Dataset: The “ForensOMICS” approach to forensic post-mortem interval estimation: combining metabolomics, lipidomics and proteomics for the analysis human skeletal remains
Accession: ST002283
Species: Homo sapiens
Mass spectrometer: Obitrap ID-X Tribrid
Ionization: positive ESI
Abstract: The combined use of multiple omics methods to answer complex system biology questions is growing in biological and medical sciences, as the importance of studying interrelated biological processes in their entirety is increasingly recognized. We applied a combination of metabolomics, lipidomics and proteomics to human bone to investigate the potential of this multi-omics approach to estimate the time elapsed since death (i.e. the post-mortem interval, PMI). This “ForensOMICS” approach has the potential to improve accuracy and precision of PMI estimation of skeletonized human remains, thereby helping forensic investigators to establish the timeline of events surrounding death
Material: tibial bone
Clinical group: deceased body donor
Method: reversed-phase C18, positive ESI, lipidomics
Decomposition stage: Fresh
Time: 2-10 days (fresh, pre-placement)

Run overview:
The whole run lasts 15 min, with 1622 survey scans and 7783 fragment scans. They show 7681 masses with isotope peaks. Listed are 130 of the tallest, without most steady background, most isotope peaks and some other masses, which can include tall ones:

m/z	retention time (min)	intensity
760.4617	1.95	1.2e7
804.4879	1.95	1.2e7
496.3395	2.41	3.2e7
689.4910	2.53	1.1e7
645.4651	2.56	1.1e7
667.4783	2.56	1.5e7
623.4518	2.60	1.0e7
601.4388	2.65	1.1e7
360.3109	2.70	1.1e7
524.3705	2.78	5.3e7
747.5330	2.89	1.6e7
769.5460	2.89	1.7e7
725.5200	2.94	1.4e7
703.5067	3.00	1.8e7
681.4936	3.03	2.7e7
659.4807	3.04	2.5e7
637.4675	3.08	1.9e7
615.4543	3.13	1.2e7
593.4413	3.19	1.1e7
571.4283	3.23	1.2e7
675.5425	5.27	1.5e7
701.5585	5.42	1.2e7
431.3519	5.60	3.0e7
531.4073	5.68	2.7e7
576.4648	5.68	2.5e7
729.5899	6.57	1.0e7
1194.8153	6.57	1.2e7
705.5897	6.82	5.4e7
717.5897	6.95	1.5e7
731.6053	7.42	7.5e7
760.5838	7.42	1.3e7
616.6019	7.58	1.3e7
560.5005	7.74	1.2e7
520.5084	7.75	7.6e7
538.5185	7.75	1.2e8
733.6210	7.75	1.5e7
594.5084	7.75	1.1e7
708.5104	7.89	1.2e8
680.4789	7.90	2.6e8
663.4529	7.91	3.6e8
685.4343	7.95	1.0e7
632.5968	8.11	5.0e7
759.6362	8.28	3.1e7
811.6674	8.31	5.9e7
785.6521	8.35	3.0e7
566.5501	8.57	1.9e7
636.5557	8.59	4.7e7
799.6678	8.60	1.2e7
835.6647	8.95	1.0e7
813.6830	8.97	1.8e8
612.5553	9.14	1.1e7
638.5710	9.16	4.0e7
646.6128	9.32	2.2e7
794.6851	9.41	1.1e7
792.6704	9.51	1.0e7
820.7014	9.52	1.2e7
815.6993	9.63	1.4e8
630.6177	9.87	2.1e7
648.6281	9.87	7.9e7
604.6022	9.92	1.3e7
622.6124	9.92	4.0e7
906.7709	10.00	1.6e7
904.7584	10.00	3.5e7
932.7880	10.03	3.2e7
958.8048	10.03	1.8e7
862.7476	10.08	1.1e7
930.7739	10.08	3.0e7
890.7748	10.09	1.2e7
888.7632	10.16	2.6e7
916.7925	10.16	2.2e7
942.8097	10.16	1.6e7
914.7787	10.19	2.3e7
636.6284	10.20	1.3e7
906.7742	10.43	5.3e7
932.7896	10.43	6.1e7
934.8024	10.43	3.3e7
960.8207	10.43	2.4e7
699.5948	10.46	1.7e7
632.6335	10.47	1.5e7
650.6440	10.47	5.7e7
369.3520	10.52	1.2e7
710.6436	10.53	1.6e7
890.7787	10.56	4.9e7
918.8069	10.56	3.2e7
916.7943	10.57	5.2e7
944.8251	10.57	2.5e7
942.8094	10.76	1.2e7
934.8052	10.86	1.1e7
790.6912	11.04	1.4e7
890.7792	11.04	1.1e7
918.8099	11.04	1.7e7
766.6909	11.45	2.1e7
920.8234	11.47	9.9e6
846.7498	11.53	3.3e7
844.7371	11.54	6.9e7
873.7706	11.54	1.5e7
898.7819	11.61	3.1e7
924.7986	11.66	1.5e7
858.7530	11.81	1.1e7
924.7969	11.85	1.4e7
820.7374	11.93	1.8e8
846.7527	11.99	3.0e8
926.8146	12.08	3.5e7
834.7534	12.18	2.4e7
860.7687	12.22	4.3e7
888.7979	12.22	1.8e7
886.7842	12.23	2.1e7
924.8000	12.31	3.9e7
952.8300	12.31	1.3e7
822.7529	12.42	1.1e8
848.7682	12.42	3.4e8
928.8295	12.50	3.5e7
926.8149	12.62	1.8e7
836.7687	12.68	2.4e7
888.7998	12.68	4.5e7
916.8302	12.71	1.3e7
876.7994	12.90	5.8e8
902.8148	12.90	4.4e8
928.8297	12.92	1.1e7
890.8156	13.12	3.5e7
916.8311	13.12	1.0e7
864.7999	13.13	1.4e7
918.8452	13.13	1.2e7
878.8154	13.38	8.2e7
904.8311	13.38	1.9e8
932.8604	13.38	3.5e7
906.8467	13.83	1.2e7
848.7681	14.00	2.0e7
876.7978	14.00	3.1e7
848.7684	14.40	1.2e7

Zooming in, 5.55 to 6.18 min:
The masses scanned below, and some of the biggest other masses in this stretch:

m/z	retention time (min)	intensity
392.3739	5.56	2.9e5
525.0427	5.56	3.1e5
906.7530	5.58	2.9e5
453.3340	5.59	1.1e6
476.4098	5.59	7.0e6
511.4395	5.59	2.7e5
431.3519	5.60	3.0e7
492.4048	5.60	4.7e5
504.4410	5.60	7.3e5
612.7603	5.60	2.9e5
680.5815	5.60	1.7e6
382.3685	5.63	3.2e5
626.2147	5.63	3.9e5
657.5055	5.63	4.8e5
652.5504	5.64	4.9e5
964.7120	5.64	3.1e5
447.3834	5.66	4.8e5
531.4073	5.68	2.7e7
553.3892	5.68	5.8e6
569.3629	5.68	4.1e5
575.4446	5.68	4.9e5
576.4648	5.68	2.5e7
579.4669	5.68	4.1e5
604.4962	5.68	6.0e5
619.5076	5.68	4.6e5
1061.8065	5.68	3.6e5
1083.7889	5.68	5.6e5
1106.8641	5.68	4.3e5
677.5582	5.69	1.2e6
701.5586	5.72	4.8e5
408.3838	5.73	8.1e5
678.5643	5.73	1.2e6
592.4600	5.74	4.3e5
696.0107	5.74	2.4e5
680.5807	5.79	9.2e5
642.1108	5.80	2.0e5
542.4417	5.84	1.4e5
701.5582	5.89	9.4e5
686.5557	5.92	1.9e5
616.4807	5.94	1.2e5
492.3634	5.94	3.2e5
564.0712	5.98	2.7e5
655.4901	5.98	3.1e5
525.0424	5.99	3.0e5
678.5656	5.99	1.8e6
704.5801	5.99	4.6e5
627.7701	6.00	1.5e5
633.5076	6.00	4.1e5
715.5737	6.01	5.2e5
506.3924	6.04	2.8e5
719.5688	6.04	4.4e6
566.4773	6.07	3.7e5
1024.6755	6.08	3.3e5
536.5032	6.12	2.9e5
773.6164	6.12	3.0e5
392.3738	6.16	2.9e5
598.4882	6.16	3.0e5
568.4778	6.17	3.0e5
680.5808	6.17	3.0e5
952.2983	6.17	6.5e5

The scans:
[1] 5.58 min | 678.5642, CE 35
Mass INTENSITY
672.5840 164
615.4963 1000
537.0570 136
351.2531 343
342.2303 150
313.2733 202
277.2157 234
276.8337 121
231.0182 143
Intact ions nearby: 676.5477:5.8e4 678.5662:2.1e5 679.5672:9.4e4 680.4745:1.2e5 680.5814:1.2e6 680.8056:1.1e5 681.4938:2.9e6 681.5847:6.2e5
Tentative composition C41H76NO6+.
Peak assignments: m/z 277.2157 C18H29O2+; m/z 313.2733 C19H37O3+; m/z 351.2531 C21H35O4+; m/z 615.4963 C39H67O5+

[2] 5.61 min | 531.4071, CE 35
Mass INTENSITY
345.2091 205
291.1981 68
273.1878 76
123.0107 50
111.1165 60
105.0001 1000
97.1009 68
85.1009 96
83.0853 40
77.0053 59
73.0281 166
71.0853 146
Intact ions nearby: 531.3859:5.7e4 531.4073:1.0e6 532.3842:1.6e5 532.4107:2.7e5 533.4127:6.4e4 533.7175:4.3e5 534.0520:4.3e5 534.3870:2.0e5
[M+H]+ of C30H58O5S; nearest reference CCCCCCCCCCCCOC(=O)CCSCCC(=O)OCCCCCCC(O)CCCCC, or a close isomer. Chain isomers are possible. Class: Carboxylic acids and derivatives.
Peak assignments: m/z 71.0853 C5H11+; m/z 73.0281 C3H5O2+; m/z 77.0053 C2H5OS+; m/z 83.0853 C6H11+; m/z 85.1009 C6H13+; m/z 97.1009 C7H13+; m/z 105.0001 C3H5O2S+; m/z 111.1165 C8H15+; m/z 123.0107 C3H7O3S+; m/z 273.1878 C15H29O2S+; m/z 291.1981 C15H31O3S+; m/z 345.2091 C18H33O4S+

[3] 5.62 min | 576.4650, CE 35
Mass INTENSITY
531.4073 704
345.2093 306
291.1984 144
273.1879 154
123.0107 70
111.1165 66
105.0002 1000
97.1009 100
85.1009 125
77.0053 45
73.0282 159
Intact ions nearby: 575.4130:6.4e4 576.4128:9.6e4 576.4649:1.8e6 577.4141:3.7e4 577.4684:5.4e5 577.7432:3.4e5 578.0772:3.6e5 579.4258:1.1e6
Ion C32H66NO5S+, likely [M+NH4]+ of C32H62O5S; structure open. Likely class: Carboxylic acids and derivatives.
Peak assignments: m/z 73.0282 C3H5O2+; m/z 77.0053 C2H5OS+; m/z 85.1009 C6H13+; m/z 97.1009 C7H13+; m/z 105.0002 C3H5O2S+; m/z 111.1165 C8H15+; m/z 123.0107 C3H7O3S+; m/z 273.1879 C15H29O2S+; m/z 291.1984 C15H31O3S+; m/z 531.4073 C30H59O5S+ (loss of C2H7N)

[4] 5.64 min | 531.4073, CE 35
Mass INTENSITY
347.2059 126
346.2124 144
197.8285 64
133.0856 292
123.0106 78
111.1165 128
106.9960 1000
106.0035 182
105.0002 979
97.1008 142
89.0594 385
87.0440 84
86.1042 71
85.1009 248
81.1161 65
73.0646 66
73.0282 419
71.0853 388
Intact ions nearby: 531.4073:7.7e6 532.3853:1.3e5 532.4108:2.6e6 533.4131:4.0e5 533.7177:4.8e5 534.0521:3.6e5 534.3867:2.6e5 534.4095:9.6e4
Elutes with scan 3, whose fragments include this mass, so it may be a piece formed before the scan. Without that clue: Tentative composition C30H59O5S+. Likely class: Carboxylic acids and derivatives.
Peak assignments: m/z 71.0853 C5H11+; m/z 73.0282 C3H5O2+; m/z 73.0646 C4H9O+; m/z 85.1009 C6H13+; m/z 87.0440 C4H7O2+; m/z 97.1008 C7H13+; m/z 105.0002 C3H5O2S+; m/z 111.1165 C8H15+; m/z 123.0106 C3H7O3S+

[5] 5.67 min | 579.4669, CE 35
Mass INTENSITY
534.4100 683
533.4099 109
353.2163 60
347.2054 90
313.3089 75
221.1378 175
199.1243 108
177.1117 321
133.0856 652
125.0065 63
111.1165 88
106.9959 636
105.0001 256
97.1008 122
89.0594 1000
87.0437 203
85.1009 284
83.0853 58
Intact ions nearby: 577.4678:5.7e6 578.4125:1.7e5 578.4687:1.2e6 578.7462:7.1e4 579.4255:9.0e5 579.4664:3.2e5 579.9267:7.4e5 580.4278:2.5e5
Small ions: 111.1165 C8H15+, 97.1008 C7H13+, 89.0594 C4H9O2+, 87.0437 C4H7O2+, 85.1009 C6H13+, 83.0853 C6H11+. No confident formula. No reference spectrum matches. The spectrum may be mixed.

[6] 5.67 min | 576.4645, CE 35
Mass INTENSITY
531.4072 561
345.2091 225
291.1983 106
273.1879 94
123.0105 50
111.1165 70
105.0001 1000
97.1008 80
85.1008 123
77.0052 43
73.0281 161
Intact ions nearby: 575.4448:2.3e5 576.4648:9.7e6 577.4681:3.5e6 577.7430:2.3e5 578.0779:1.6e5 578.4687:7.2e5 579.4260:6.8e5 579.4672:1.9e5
Ion C32H66NO5S+, likely [M+NH4]+ of C32H62O5S; structure open. Likely class: Carboxylic acids and derivatives.
Peak assignments: m/z 73.0281 C3H5O2+; m/z 77.0052 C2H5OS+; m/z 85.1008 C6H13+; m/z 97.1008 C7H13+; m/z 105.0001 C3H5O2S+; m/z 111.1165 C8H15+; m/z 123.0105 C3H7O3S+; m/z 273.1879 C15H29O2S+; m/z 291.1983 C15H31O3S+; m/z 531.4072 C30H59O5S+ (loss of C2H7N)

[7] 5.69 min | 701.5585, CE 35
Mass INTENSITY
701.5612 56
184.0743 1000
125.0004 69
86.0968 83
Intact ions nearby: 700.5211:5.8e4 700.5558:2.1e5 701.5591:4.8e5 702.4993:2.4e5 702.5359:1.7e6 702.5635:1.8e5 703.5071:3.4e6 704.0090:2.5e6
[M+H]+ of SM 34:2;O2, C39H77N2O6P.
Peak assignments: m/z 86.0968 C5H12N+; m/z 125.0004 C2H6O4P+; m/z 701.5612 C39H78N2O6P+ precursor

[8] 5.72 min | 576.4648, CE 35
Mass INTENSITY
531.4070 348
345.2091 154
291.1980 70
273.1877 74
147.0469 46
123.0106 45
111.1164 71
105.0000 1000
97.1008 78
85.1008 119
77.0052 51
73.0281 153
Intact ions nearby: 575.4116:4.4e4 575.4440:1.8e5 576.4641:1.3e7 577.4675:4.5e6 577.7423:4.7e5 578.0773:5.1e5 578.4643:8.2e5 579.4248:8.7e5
The ion is C32H66NO5S+. Likely class: Carboxylic acids and derivatives.
Peak assignments: m/z 73.0281 C3H5O2+; m/z 77.0052 C2H5OS+; m/z 85.1008 C6H13+; m/z 97.1008 C7H13+; m/z 105.0000 C3H5O2S+; m/z 111.1164 C8H15+; m/z 123.0106 C3H7O3S+; m/z 147.0469 C6H11O2S+; m/z 273.1877 C15H29O2S+; m/z 291.1980 C15H31O3S+; m/z 531.4070 C30H59O5S+ (loss of C2H7N)

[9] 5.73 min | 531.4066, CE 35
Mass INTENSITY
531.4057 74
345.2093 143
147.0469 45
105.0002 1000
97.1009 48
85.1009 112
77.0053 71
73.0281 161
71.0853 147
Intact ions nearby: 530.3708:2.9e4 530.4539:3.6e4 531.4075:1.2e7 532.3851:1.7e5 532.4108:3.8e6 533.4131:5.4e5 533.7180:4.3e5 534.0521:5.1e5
Elutes with scan 3, whose fragments include this mass, so it may be a piece broken off in the ion source. Without that clue: [M+H]+ of C30H58O5S; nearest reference O(CCCCCCC(O)CCCCC)C(=O)CCSCCC(=O)OCCCCCCCCCCCC, or a close isomer. Branching and double-bond position are not determined by this spectrum. Class: Organic acids and derivatives / Carboxylic acids and derivatives.
Peak assignments: m/z 71.0853 C5H11+; m/z 73.0281 C3H5O2+; m/z 77.0053 C2H5OS+; m/z 85.1009 C6H13+; m/z 97.1009 C7H13+; m/z 105.0002 C3H5O2S+; m/z 345.2093 C18H33O4S+; m/z 531.4057 C30H59O5S+ precursor

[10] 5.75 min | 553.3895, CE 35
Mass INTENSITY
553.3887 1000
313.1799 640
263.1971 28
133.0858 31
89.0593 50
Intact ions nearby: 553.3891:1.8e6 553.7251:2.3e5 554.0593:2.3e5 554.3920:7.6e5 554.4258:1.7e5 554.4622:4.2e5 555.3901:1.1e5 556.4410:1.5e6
Elutes with scan 2, and together they fit one molecule, C30H58O5S, as [M+H]+ there and [M+Na]+ here. [M+Na]+ of C30H58O5S; probably CCCCCCCCCCCCOC(=O)CCSCCC(=O)OCCCCCCC(O)CCCCC or a near isomer. This ion alone may not settle the call.
Peak assignments: m/z 263.1971 C15H28NaO2+; m/z 313.1799 C15H30NaO3S+; m/z 553.3887 C30H58NaO5S+ precursor

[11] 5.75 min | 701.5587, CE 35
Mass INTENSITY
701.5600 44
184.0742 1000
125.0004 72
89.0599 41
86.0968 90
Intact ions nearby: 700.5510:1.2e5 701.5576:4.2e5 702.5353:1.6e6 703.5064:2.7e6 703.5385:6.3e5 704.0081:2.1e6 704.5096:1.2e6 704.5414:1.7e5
Lipid: SM 34:2;O2 (C39H77N2O6P, [M+H]+).
Peak assignments: m/z 86.0968 C5H12N+; m/z 125.0004 C2H6O4P+; m/z 701.5600 C39H78N2O6P+ precursor

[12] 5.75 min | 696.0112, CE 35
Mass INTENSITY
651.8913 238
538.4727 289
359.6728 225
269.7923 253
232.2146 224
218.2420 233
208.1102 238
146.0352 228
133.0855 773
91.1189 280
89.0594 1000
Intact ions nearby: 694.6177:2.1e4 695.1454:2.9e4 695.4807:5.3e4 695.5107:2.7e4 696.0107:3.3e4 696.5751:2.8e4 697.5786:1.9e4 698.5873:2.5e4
Small ions: 89.0594 C4H9O2+. No confident formula. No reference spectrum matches. The spectrum may be mixed.

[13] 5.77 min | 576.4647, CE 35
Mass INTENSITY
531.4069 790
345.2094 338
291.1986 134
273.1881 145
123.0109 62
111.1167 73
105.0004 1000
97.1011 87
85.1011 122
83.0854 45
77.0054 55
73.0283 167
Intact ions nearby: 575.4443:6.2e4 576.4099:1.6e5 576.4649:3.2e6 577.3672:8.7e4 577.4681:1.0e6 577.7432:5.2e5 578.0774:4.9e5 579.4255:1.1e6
Ion C32H66NO5S+, likely [M+NH4]+ of C32H62O5S; structure open. Likely class: Carboxylic acids and derivatives.
Peak assignments: m/z 73.0283 C3H5O2+; m/z 77.0054 C2H5OS+; m/z 83.0854 C6H11+; m/z 85.1011 C6H13+; m/z 97.1011 C7H13+; m/z 105.0004 C3H5O2S+; m/z 111.1167 C8H15+; m/z 123.0109 C3H7O3S+; m/z 273.1881 C15H29O2S+; m/z 291.1986 C15H31O3S+; m/z 531.4069 C30H59O5S+ (loss of C2H7N)

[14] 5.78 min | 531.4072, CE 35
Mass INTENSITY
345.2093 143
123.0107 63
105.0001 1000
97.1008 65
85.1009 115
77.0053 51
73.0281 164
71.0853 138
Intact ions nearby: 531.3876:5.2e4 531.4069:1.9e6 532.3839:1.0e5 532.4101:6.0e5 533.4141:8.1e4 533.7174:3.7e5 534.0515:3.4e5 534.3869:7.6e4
Appears at about the same time as scan 10, and the two masses fit one molecule, C30H58O5S, as [M+Na]+ there and [M+H]+ here. C30H58O5S, [M+H]+: CCCCCCCCCCCCOC(=O)CCSCCC(=O)OCCCCCCC(O)CCCCC or an isomer (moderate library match). The spectrum does not place double bonds or branches. Belongs to Carboxylic acids and derivatives.
Peak assignments: m/z 71.0853 C5H11+; m/z 73.0281 C3H5O2+; m/z 77.0053 C2H5OS+; m/z 85.1009 C6H13+; m/z 97.1008 C7H13+; m/z 105.0001 C3H5O2S+; m/z 123.0107 C3H7O3S+; m/z 345.2093 C18H33O4S+

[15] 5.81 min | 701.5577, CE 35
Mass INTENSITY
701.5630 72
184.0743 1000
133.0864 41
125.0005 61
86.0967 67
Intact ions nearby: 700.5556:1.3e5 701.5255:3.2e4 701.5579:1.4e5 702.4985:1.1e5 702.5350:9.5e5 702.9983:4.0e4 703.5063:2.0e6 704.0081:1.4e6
[M+H]+ of SM 34:2;O2, C39H77N2O6P.
Peak assignments: m/z 86.0967 C5H12N+; m/z 701.5630 C39H78N2O6P+ precursor

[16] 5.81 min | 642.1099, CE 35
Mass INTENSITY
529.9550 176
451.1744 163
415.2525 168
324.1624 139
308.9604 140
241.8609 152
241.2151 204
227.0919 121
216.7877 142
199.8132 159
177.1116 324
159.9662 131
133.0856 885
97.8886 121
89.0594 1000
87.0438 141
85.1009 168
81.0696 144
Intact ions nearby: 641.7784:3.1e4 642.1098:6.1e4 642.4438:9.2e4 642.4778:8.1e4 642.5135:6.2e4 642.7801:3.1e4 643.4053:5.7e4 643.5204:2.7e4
Small ions: 89.0594 C4H9O2+, 87.0438 C4H7O2+, 85.1009 C6H13+, 81.0696 C6H9+. No confident formula. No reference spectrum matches. The spectrum may be mixed.

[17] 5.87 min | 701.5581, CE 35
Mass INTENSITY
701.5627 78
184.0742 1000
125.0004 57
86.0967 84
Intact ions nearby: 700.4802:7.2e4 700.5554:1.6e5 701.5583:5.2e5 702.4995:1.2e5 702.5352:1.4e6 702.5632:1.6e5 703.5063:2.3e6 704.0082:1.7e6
sphingomyelin; SM 34:2;O2; C39H77N2O6P; [M+H]+.
Peak assignments: m/z 86.0967 C5H12N+; m/z 125.0004 C2H6O4P+; m/z 701.5627 C39H78N2O6P+ precursor

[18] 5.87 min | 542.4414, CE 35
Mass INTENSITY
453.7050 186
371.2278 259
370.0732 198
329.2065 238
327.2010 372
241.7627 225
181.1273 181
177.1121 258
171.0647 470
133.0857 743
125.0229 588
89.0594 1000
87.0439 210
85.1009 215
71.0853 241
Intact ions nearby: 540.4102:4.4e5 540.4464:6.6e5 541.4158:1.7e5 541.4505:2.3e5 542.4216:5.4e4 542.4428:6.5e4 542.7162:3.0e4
Small ions: 171.0647 C8H11O4+, 125.0229 C6H5O3+, 89.0594 C4H9O2+, 87.0439 C4H7O2+, 85.1009 C6H13+, 71.0853 C5H11+. No confident formula. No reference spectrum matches. The spectrum may be mixed.

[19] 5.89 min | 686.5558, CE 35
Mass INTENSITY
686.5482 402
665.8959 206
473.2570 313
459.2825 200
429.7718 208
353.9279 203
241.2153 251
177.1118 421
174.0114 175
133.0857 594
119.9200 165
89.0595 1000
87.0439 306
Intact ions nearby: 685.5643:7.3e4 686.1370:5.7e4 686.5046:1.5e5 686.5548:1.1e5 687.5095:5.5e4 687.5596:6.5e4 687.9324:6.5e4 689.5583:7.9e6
Formula candidates: C39H76NO8+, score 0.68. The first would be C39H75NO8 as [M+H]+. Under C39H76NO8+: assigned ions: 241.2153 C15H29O2+, 87.0439 C4H7O2+. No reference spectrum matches. The spectrum may be mixed.

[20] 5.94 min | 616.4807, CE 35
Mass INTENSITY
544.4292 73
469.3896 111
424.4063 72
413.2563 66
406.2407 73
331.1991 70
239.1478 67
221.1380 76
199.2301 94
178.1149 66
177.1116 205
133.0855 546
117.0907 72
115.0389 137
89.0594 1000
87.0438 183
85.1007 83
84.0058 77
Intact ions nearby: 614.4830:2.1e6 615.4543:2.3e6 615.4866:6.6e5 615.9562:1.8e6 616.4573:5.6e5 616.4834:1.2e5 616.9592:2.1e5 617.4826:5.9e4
Small ions: 117.0907 C6H13O2+, 115.0389 C5H7O3+, 89.0594 C4H9O2+, 87.0438 C4H7O2+, 85.1007 C6H13+. No confident formula. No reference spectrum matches. The spectrum may be mixed.

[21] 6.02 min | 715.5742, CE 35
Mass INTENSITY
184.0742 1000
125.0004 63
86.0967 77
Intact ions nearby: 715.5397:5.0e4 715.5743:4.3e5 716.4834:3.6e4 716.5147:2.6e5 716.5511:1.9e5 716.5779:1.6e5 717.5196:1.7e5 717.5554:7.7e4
Lipid: SM 35:2;O2 (C40H79N2O6P, [M+H]+).
Peak assignments: m/z 86.0967 C5H12N+; m/z 125.0004 C2H6O4P+

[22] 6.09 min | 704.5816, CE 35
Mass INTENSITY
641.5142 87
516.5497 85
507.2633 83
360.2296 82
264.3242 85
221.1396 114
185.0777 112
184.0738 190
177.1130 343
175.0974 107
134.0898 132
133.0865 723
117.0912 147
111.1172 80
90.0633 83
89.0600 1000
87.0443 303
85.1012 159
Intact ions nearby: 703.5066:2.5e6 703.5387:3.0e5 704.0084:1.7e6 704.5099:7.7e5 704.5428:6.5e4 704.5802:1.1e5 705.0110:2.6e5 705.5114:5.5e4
Tentative composition C41H79NNaO6+. This ion alone may not settle the call. The spectrum may be mixed.
Peak assignments: m/z 85.1012 C6H13+; m/z 87.0443 C4H7O2+; m/z 111.1172 C8H15+; m/z 117.0912 C6H13O2+; m/z 185.0777 C7H14NaO4+; m/z 516.5497 C36H70N+

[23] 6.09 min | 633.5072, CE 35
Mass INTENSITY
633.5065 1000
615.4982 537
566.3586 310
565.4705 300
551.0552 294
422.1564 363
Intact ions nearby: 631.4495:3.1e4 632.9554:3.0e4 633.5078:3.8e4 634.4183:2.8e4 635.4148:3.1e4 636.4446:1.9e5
The ion is C39H69O6+. This scan alone may not settle the call.

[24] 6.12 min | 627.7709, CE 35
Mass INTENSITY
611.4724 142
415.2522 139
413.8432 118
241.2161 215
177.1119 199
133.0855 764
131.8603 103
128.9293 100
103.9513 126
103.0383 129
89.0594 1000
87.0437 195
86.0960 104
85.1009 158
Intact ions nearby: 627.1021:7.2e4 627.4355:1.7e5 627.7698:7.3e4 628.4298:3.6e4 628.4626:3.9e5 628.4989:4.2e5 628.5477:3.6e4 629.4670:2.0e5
Small ions: 103.0383 C4H7O3+, 89.0594 C4H9O2+, 87.0437 C4H7O2+, 86.0960 C5H12N+, 85.1009 C6H13+. No confident formula. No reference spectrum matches. The spectrum may be mixed.

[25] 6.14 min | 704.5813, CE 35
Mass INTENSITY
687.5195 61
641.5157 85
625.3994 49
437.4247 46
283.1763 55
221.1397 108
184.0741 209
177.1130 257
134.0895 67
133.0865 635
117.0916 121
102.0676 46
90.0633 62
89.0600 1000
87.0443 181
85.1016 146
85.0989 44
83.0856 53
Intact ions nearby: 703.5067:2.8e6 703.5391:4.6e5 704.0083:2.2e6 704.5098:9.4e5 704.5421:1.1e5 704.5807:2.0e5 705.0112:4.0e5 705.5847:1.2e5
Tentative composition C41H79NNaO6+. This ion alone may not settle the call. The spectrum may be mixed.
Peak assignments: m/z 83.0856 C6H11+; m/z 85.1016 C6H13+; m/z 87.0443 C4H7O2+; m/z 117.0916 C6H13O2+

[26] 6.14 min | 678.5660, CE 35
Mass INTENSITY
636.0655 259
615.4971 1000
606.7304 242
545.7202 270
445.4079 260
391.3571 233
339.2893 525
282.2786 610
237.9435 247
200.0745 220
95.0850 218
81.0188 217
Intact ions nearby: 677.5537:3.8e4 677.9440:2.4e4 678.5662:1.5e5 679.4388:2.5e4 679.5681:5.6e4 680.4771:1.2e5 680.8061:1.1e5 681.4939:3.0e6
Tentative composition C41H76NO6+. This scan alone may not settle the call.
Peak assignments: m/z 95.0850 C7H11+; m/z 282.2786 C18H36NO+; m/z 339.2893 C21H39O3+; m/z 391.3571 C26H47O2+; m/z 615.4971 C39H67O5+

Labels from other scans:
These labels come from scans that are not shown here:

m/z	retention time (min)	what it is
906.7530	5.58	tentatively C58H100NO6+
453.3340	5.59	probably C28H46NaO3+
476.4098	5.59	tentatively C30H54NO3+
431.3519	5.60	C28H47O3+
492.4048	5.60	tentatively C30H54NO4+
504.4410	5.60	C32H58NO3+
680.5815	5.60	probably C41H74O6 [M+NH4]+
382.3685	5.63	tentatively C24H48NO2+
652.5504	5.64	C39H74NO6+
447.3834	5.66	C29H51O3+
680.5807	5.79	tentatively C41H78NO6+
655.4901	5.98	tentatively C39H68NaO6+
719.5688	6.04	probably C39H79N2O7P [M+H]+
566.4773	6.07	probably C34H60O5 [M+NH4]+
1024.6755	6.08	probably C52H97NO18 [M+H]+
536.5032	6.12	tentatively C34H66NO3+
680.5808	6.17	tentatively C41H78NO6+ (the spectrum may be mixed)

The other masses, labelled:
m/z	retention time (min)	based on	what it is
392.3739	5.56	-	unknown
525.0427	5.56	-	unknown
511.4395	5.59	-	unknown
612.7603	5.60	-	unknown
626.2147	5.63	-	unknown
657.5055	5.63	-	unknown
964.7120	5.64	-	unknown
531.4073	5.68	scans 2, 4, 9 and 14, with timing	probably [M+H]+ of the molecule that gives 553.3892 (likely CCCCCCCCCCCCOC(=O)CCSCCC(=O)OCCCCCCC(O)CCCCC or an isomer), usually a lab contaminant
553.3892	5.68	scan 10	likely CCCCCCCCCCCCOC(=O)CCSCCC(=O)OCCCCCCC(O)CCCCC or an isomer, C30H58O5S [M+Na]+, usually a lab contaminant
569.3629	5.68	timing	probably [M+K]+ of the molecule that gives 553.3892 (likely CCCCCCCCCCCCOC(=O)CCSCCC(=O)OCCCCCCC(O)CCCCC or an isomer), usually a lab contaminant
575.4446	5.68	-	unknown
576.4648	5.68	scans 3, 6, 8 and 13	probably C32H62O5S [M+NH4]+
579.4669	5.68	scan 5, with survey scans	probably an isotope peak of 576.4648
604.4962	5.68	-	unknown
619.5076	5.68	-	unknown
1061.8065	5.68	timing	probably [2M+H]+ of the molecule that gives 553.3892 (likely CCCCCCCCCCCCOC(=O)CCSCCC(=O)OCCCCCCC(O)CCCCC or an isomer), usually a lab contaminant
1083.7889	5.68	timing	probably [2M+Na]+ of the molecule that gives 553.3892 (likely CCCCCCCCCCCCOC(=O)CCSCCC(=O)OCCCCCCC(O)CCCCC or an isomer), usually a lab contaminant
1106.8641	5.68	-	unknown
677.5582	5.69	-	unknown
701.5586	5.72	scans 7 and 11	SM 34:2;O2, C39H77N2O6P [M+H]+
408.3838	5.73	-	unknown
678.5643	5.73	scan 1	tentatively C41H76NO6+
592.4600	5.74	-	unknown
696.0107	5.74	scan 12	unknown
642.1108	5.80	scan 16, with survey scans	probably an isotope peak of 641.7770
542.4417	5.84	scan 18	unknown
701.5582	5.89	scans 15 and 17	SM 34:2;O2, C39H77N2O6P [M+H]+
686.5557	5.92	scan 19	unknown
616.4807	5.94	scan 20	unknown
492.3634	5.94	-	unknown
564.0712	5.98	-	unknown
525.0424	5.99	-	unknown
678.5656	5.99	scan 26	tentatively C41H76NO6+
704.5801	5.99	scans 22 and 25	tentatively C41H79NNaO6+ (the spectrum may be mixed)
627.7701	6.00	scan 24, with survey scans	probably an isotope peak of 627.1013
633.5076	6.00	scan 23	probably C39H69O6+
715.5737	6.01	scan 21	SM 35:2;O2, C40H79N2O6P [M+H]+
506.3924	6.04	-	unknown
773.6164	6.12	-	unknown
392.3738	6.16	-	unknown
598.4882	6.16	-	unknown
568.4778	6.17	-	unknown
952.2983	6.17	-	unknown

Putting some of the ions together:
- At 5.68 min, 5 masses probably come from one molecule, likely CCCCCCCCCCCCOC(=O)CCSCCC(=O)OCCCCCCC(O)CCCCC or an isomer (C30H58O5S), usually a lab contaminant: 553.3892 [M+Na]+, 531.4073 [M+H]+, 569.3629 [M+K]+, 1061.8065 [2M+H]+ and 1083.7889 [2M+Na]+.